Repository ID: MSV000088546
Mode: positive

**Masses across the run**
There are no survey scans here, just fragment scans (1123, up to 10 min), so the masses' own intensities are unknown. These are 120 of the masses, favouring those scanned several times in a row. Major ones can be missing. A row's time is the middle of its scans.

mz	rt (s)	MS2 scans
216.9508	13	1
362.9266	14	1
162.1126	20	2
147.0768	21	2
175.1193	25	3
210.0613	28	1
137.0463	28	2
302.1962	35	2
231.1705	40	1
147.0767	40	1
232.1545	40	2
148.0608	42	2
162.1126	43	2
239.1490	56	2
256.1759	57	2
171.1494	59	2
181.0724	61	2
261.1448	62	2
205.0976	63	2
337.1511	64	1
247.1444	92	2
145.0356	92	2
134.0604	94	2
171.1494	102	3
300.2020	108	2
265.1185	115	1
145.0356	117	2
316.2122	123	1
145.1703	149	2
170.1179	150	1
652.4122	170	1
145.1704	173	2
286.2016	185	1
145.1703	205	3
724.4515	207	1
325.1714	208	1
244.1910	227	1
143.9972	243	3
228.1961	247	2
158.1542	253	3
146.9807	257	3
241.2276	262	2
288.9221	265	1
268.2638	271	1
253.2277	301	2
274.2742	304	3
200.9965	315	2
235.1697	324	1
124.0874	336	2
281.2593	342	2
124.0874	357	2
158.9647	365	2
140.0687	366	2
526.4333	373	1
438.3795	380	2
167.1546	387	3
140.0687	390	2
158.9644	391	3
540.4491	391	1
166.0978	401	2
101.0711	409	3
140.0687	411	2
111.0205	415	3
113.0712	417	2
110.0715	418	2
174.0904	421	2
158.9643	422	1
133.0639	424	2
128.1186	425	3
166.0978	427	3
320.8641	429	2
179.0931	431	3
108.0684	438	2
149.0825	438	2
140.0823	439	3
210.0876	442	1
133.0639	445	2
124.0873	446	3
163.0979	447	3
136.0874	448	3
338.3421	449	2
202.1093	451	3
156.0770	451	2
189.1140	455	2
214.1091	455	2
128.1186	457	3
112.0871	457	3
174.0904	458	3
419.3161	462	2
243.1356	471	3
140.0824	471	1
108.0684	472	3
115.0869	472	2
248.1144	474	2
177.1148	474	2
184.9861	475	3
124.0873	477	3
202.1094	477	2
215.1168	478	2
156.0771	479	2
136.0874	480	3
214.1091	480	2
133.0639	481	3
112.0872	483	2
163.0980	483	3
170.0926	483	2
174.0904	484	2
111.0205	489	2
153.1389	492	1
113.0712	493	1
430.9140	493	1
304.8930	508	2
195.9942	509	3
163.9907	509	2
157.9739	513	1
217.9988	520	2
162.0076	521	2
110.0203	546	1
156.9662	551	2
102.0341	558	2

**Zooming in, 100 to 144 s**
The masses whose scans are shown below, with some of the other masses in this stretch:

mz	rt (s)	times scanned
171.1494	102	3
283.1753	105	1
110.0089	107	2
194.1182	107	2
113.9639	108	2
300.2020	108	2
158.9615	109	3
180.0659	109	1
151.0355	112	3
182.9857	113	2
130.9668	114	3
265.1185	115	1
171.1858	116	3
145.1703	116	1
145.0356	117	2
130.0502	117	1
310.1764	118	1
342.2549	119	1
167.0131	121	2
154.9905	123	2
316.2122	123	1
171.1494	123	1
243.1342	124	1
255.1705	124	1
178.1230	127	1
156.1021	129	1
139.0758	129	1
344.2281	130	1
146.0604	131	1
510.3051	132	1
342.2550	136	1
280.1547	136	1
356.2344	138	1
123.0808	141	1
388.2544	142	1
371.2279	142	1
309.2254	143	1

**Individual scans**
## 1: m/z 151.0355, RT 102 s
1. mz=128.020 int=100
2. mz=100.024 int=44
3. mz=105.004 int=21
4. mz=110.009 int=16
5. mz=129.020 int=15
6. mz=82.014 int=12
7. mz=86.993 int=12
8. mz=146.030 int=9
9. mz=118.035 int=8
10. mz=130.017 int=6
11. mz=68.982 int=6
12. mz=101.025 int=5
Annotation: Reads as magnesium adduct ion (MgC5H7N2O2+). Confidence 0.79.

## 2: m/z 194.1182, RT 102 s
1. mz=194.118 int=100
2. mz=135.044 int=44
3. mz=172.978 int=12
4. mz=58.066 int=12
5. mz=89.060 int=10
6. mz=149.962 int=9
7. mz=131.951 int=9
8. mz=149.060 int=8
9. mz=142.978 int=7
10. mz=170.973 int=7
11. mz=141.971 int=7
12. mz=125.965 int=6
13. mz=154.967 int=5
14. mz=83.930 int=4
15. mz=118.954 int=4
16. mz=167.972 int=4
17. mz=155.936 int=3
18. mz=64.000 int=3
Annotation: Tentative composition C11H16NO2+. Confidence 0.66.
Peak assignments:
  m/z 58.066 C3H8N+
  m/z 135.044 C8H7O2+
  m/z 149.060 C9H9O2+
  m/z 194.118 C11H16NO2+ precursor
Chance of each structure for C11H16NO2 [M]+:
  (3-carboxyphenyl)methyl-trimethylazanium, C[N+](C)(C)Cc1cccc(C(=O)O)c1, p=0.47
  (4-carboxyphenyl)methyl-trimethylazanium, C[N+](C)(C)Cc1ccc(C(=O)O)cc1, p=0.05
  not listed, p=0.48

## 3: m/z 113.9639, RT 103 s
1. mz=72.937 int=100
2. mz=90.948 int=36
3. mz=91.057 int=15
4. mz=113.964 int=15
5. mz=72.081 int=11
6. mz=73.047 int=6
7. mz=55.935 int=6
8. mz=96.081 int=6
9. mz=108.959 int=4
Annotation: Reads as iron adduct ion (FeC2H4NO+). Confidence 0.97.

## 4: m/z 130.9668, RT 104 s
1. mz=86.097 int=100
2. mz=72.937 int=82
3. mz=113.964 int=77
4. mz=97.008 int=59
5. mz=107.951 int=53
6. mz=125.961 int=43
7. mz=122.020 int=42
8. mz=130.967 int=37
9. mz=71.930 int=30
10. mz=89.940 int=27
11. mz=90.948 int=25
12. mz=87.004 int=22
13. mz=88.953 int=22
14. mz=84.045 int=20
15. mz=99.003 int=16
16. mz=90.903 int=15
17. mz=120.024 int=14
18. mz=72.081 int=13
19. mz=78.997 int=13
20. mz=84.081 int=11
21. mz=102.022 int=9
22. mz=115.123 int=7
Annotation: Reads as iron adduct ion (FeC2H5NO2+). Confidence 0.97.

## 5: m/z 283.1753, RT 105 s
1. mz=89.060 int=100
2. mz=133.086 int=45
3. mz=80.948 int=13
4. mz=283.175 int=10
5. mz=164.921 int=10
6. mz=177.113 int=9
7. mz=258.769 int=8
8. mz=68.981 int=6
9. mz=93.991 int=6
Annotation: [M+H]+ of C12H26O7: Hexaethylene glycol, OCCOCCOCCOCCOCCOCCO. Confidence 0.95.
Peak assignments:
  m/z 89.060 C4H9O2+
  m/z 133.086 C6H13O3+
  m/z 177.113 C8H17O4+
  m/z 283.175 C12H27O7+ precursor
Chance of each structure for C12H26O7 [M+H]+:
  Hexaethylene glycol, OCCOCCOCCOCCOCCOCCO, p=0.95
  not listed, p=0.05

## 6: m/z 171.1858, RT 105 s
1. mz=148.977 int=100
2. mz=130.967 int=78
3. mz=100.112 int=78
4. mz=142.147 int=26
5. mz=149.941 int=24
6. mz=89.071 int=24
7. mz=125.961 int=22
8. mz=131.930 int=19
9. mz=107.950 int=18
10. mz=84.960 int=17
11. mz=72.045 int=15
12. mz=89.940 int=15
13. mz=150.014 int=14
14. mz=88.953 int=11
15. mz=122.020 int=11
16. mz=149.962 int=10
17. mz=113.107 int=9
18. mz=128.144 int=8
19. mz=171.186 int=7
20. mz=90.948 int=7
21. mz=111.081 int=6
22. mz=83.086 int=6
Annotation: Tentative composition C10H23N2+. This scan alone may not settle the call. Much of the strong signal is not assigned to this ion.

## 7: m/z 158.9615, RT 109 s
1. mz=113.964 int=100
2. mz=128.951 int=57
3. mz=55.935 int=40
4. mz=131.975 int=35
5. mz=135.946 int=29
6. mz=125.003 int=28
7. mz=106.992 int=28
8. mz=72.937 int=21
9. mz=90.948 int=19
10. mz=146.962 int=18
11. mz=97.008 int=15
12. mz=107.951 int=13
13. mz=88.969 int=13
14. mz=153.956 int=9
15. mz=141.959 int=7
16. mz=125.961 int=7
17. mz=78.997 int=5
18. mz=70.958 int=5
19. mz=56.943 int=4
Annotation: Likely salt cluster ion. Confidence 0.80.

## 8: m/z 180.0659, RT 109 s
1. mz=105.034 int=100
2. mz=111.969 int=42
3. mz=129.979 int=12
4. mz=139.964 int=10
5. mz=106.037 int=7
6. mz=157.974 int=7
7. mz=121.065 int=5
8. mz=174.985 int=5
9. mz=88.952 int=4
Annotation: Ion formula C9H10NO3+; adduct and structure open. Confidence 1.00.
Peak assignments:
  m/z 105.034 C7H5O+
  m/z 121.065 C8H9O+

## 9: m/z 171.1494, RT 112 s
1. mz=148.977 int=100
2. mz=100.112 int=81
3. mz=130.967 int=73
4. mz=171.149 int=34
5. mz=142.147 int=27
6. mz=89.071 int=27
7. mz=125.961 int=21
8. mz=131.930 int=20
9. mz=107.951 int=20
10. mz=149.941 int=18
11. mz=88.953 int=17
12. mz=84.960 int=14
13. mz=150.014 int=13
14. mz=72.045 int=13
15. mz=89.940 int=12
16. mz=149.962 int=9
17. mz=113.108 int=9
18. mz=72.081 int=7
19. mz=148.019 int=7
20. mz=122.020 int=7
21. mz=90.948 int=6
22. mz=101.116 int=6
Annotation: Ion C9H19N2O+, likely [M+H]+ of C9H18N2O; structure open. Much of the strong signal is not assigned to this ion.

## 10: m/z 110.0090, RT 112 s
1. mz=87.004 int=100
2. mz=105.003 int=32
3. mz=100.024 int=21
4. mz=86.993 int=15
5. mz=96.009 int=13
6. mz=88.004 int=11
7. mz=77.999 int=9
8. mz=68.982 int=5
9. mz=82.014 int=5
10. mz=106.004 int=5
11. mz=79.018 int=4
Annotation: Reads as magnesium adduct ion (MgC3H4NO2+). Confidence 0.94.

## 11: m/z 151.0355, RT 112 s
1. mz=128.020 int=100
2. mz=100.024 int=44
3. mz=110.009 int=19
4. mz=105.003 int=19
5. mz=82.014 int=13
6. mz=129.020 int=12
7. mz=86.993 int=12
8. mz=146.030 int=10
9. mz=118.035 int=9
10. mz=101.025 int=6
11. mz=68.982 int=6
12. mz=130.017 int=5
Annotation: Reads as magnesium adduct ion (MgC5H7N2O2+). Confidence 0.79.

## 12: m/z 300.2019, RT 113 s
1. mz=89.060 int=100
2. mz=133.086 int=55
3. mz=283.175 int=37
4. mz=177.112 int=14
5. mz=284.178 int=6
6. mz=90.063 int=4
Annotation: Comes out with scan 5, and together they fit one molecule, C12H26O7, as [M+H]+ there and [M+NH4]+ here. [M+NH4]+ of C12H26O7: Hexaethylene glycol, OCCOCCOCCOCCOCCOCCO. Confidence 0.94.
Peak assignments:
  m/z 89.060 C4H9O2+
  m/z 133.086 C6H13O3+
  m/z 283.175 C12H27O7+
Chance of each structure for C12H26O7 [M+NH4]+:
  Hexaethylene glycol, OCCOCCOCCOCCOCCOCCO, p=0.94
  not listed, p=0.06

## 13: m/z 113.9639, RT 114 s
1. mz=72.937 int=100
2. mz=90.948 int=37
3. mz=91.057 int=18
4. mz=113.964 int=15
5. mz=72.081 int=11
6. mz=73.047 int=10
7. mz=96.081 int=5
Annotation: Reads as iron adduct ion (FeC2H4NO+). Confidence 0.97.

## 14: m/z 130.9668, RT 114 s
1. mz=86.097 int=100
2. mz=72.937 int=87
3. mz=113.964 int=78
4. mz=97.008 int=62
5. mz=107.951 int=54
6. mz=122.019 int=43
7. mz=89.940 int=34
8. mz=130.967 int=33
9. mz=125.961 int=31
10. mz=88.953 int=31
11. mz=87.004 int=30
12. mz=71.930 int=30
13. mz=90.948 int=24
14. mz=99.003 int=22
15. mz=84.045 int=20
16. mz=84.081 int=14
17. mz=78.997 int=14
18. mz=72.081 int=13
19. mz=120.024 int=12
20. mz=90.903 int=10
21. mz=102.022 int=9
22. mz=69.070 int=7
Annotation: Reads as iron adduct ion (FeC2H5NO2+). Confidence 0.97.

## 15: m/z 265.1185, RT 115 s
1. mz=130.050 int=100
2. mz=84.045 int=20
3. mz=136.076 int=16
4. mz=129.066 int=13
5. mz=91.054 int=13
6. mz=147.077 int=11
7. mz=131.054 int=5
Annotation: C13H16N2O4, seen as [M+H]+. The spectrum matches Phenylacetylglutamine, NC(=O)CCC(NC(=O)Cc1ccccc1)C(=O)O (MSI level 2).
Peak assignments:
  m/z 84.045 C4H6NO+
  m/z 91.054 C7H7+ benzyl/tropylium
  m/z 129.066 C5H9N2O2+
  m/z 130.050 C5H8NO3+
  m/z 136.076 C8H10NO+
  m/z 147.077 C5H11N2O3+

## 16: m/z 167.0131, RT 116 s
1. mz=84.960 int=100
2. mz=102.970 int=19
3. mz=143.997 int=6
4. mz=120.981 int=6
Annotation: Likely inorganic or metal-containing ion. Confidence 0.80.

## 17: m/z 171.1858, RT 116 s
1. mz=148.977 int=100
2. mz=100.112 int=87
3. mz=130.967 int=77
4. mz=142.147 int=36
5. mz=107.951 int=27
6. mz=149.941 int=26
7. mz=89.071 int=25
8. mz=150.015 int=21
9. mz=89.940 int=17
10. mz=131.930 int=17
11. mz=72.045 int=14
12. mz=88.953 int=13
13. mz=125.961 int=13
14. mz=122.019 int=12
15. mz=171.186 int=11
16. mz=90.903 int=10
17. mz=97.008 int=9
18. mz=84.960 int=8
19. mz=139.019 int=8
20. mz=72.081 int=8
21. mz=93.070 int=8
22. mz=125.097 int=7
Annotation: Ion formula C10H23N2+; adduct and structure open. This scan alone may not settle the call. Much of the strong signal is not assigned to this ion.

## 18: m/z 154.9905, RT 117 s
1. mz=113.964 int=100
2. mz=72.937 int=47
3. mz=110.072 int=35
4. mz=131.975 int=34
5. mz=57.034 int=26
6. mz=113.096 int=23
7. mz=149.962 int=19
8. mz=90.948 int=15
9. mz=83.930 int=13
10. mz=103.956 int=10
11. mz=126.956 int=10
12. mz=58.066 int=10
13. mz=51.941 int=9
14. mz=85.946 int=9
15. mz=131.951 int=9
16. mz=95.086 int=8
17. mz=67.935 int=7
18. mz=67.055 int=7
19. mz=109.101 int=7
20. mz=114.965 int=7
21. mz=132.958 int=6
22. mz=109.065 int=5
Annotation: Likely inorganic or metal-containing ion. Confidence 0.80.

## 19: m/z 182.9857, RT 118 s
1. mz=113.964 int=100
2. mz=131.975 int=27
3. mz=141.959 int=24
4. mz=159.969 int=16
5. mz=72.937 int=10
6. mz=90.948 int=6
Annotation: Likely inorganic or metal-containing ion. Confidence 0.80.

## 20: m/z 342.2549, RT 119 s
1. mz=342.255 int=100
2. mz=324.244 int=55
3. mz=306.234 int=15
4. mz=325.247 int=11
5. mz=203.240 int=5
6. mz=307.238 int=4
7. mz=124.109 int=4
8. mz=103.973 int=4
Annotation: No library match. Candidate ion formulas, none certain: C21H32N3O+ 0.35. Losses from the precursor: H2O to 324.244, 2 H2O to 306.234.

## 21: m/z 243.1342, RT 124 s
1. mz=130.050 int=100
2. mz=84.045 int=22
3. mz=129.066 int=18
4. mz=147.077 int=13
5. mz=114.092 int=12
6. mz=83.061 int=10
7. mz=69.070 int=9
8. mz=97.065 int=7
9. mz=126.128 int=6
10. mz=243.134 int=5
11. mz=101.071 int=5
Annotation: Ion C11H19N2O4+, likely [M+H]+ of C11H18N2O4; structure open. Confidence 0.74.
Peak assignments:
  m/z 69.070 C5H9+
  m/z 83.061 C4H7N2+
  m/z 84.045 C4H6NO+
  m/z 97.065 C6H9O+
  m/z 101.071 C4H9N2O+
  m/z 114.092 C6H12NO+
  m/z 126.128 C8H16N+
  m/z 129.066 C5H9N2O2+
  m/z 130.050 C5H8NO3+
  m/z 147.077 C5H11N2O3+
  m/z 243.134 C11H19N2O4+ precursor

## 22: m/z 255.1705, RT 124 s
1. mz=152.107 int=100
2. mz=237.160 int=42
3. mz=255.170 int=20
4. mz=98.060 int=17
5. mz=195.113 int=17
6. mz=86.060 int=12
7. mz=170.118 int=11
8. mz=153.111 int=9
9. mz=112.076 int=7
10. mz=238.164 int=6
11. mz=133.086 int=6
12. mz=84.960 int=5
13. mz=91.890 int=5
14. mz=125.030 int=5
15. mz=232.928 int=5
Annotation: Ion C13H23N2O3+, likely [M+H]+ of C13H22N2O3; structure open. Confidence 0.84.
Peak assignments:
  m/z 86.060 C4H8NO+
  m/z 98.060 C5H8NO+
  m/z 112.076 C6H10NO+
  m/z 152.107 C9H14NO+
  m/z 170.118 C9H16NO2+
  m/z 195.113 C10H15N2O2+
  m/z 237.160 C13H21N2O2+
  m/z 255.170 C13H23N2O3+ precursor

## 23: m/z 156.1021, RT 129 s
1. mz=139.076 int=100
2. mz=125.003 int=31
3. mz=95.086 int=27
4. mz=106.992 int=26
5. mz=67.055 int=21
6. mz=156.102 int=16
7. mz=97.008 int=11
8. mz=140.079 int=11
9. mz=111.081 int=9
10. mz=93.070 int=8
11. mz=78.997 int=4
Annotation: Ion formula C8H14NO2+; adduct and structure open. Confidence 0.98.
Peak assignments:
  m/z 67.055 C5H7+
  m/z 93.070 C7H9+
  m/z 95.086 C7H11+
  m/z 111.081 C7H11O+
  m/z 139.076 C8H11O2+
  m/z 156.102 C8H14NO2+ precursor

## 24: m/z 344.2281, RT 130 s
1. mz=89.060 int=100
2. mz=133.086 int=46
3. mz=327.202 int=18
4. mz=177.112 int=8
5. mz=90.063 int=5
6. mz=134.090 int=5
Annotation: [M+NH4]+ of C14H30O8: heptaethylene glycol, OCCOCCOCCOCCOCCOCCOCCO. Confidence 0.96.
Peak assignments:
  m/z 89.060 C4H9O2+
  m/z 133.086 C6H13O3+
  m/z 177.112 C8H17O4+
  m/z 327.202 C14H31O8+
Chance of each structure for C14H30O8 [M+NH4]+:
  heptaethylene glycol, OCCOCCOCCOCCOCCOCCOCCO, p=0.96
  not listed, p=0.04

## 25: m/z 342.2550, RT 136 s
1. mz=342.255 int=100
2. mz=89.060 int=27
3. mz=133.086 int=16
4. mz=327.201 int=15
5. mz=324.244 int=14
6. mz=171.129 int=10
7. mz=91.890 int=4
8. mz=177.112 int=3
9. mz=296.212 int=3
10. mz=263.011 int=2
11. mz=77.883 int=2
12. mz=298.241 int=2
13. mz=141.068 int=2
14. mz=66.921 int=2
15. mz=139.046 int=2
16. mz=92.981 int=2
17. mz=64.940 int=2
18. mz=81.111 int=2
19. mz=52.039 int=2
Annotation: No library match. No confident formula. Losses from the precursor: H2O to 324.244. By mass alone: 133.086 C6H13O3+, 89.060 C4H9O2+. Often a marker: 133.086 (polyethylene glycol unit), 89.060 (polyethylene glycol unit); isomers are possible.

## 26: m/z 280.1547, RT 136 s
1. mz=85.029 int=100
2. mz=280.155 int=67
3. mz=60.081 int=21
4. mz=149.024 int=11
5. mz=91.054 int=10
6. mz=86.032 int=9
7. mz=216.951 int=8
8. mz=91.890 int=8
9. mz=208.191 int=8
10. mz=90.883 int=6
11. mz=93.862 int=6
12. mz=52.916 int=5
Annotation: Ion formula C15H22NO4+; adduct and structure open. Confidence 1.00.
Peak assignments:
  m/z 60.081 C3H10N+
  m/z 85.029 C4H5O2+
  m/z 91.054 C7H7+
  m/z 149.024 C8H5O3+
  m/z 280.155 C15H22NO4+ precursor

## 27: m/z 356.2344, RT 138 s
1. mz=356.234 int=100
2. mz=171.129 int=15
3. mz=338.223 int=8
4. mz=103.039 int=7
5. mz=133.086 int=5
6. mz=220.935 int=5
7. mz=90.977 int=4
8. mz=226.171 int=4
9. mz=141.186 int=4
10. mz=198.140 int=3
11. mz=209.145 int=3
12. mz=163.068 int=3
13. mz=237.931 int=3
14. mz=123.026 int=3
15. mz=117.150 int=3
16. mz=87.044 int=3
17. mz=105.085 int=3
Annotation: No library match. No confident formula. Losses from the precursor: H2O to 338.223. By mass alone: 133.086 C6H13O3+, 103.039 C4H7O3+, 87.044 C4H7O2+. Often a marker: 133.086 (polyethylene glycol unit); isomers are possible.

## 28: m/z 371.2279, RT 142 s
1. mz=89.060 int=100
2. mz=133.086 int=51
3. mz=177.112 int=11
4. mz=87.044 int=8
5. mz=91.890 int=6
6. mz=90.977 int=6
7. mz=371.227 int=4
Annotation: [M+H]+ of C16H34O9: Octaethylene glycol, OCCOCCOCCOCCOCCOCCOCCOCCO. Confidence 0.91.
Peak assignments:
  m/z 87.044 C4H7O2+
  m/z 89.060 C4H9O2+
  m/z 133.086 C6H13O3+
  m/z 177.112 C8H17O4+
  m/z 371.227 C16H35O9+ precursor
Chance of each structure for C16H34O9 [M+H]+:
  Octaethylene glycol, OCCOCCOCCOCCOCCOCCOCCOCCO, p=0.91
  not listed, p=0.09

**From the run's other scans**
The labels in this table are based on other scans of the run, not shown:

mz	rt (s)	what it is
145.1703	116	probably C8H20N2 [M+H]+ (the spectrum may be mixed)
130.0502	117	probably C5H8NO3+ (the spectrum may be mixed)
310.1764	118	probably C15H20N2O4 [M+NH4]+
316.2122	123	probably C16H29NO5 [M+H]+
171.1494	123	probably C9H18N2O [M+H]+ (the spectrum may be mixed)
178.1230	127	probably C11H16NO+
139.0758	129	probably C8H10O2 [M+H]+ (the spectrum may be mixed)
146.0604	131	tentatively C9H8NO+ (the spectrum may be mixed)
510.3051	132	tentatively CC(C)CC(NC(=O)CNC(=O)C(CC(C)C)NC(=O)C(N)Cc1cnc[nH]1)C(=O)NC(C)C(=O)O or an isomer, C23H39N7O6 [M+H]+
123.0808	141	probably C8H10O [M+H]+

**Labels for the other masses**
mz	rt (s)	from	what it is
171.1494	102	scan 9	probably C9H18N2O [M+H]+ (the spectrum may be mixed)
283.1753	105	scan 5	Hexaethylene glycol, C12H26O7 [M+H]+, usually a lab contaminant
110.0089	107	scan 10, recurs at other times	probably a magnesium adduct ion (perhaps background, or a peak's tail)
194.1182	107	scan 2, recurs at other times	tentatively C11H16NO2+ (perhaps background, or a peak's tail)
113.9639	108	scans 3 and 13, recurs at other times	probably an iron adduct ion (perhaps background, or a peak's tail)
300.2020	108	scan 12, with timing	probably [M+NH4]+ of the molecule that gives 283.1753 (Hexaethylene glycol), usually a lab contaminant
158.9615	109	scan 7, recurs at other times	probably a salt cluster ion (perhaps background, or a peak's tail)
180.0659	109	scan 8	C9H10NO3+
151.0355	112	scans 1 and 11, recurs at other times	probably a magnesium adduct ion (perhaps background, or a peak's tail)
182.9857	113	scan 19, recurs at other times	probably an inorganic or metal-containing ion (perhaps background, or a peak's tail)
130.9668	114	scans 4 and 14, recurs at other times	probably an iron adduct ion (perhaps background, or a peak's tail)
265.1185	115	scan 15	putatively Phenylacetylglutamine, C13H16N2O4 [M+H]+
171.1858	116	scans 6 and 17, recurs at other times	tentatively C10H23N2+ (the spectrum may be mixed) (perhaps background, or a peak's tail)
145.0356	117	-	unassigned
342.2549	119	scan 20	unassigned
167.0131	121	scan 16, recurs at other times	probably an inorganic or metal-containing ion (perhaps background, or a peak's tail)
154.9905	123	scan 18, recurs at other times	probably an inorganic or metal-containing ion (perhaps background, or a peak's tail)
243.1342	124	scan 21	probably C11H18N2O4 [M+H]+
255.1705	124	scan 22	probably C13H22N2O3 [M+H]+
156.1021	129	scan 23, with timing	probably [M+NH4]+ of the molecule that gives 139.0758 (C8H10O2)
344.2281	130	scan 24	heptaethylene glycol, C14H30O8 [M+NH4]+, usually a lab contaminant
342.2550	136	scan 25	unassigned
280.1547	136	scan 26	C15H22NO4+
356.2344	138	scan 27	unassigned
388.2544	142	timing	probably [M+NH4]+ of the molecule that gives 371.2279 (Octaethylene glycol), usually a lab contaminant
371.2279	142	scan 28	Octaethylene glycol, C16H34O9 [M+H]+, usually a lab contaminant
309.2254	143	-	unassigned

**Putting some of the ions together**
- At 105 s, 2 masses probably come from one molecule, Hexaethylene glycol (C12H26O7), usually a lab contaminant: 283.1753 [M+H]+ and 300.2020 [M+NH4]+.
- At 129 s, 2 masses probably come from one molecule, C8H10O2: 139.0758 [M+H]+ and 156.1021 [M+NH4]+.
- At 142 s, 2 masses probably come from one molecule, Octaethylene glycol (C16H34O9), usually a lab contaminant: 371.2279 [M+H]+ and 388.2544 [M+NH4]+.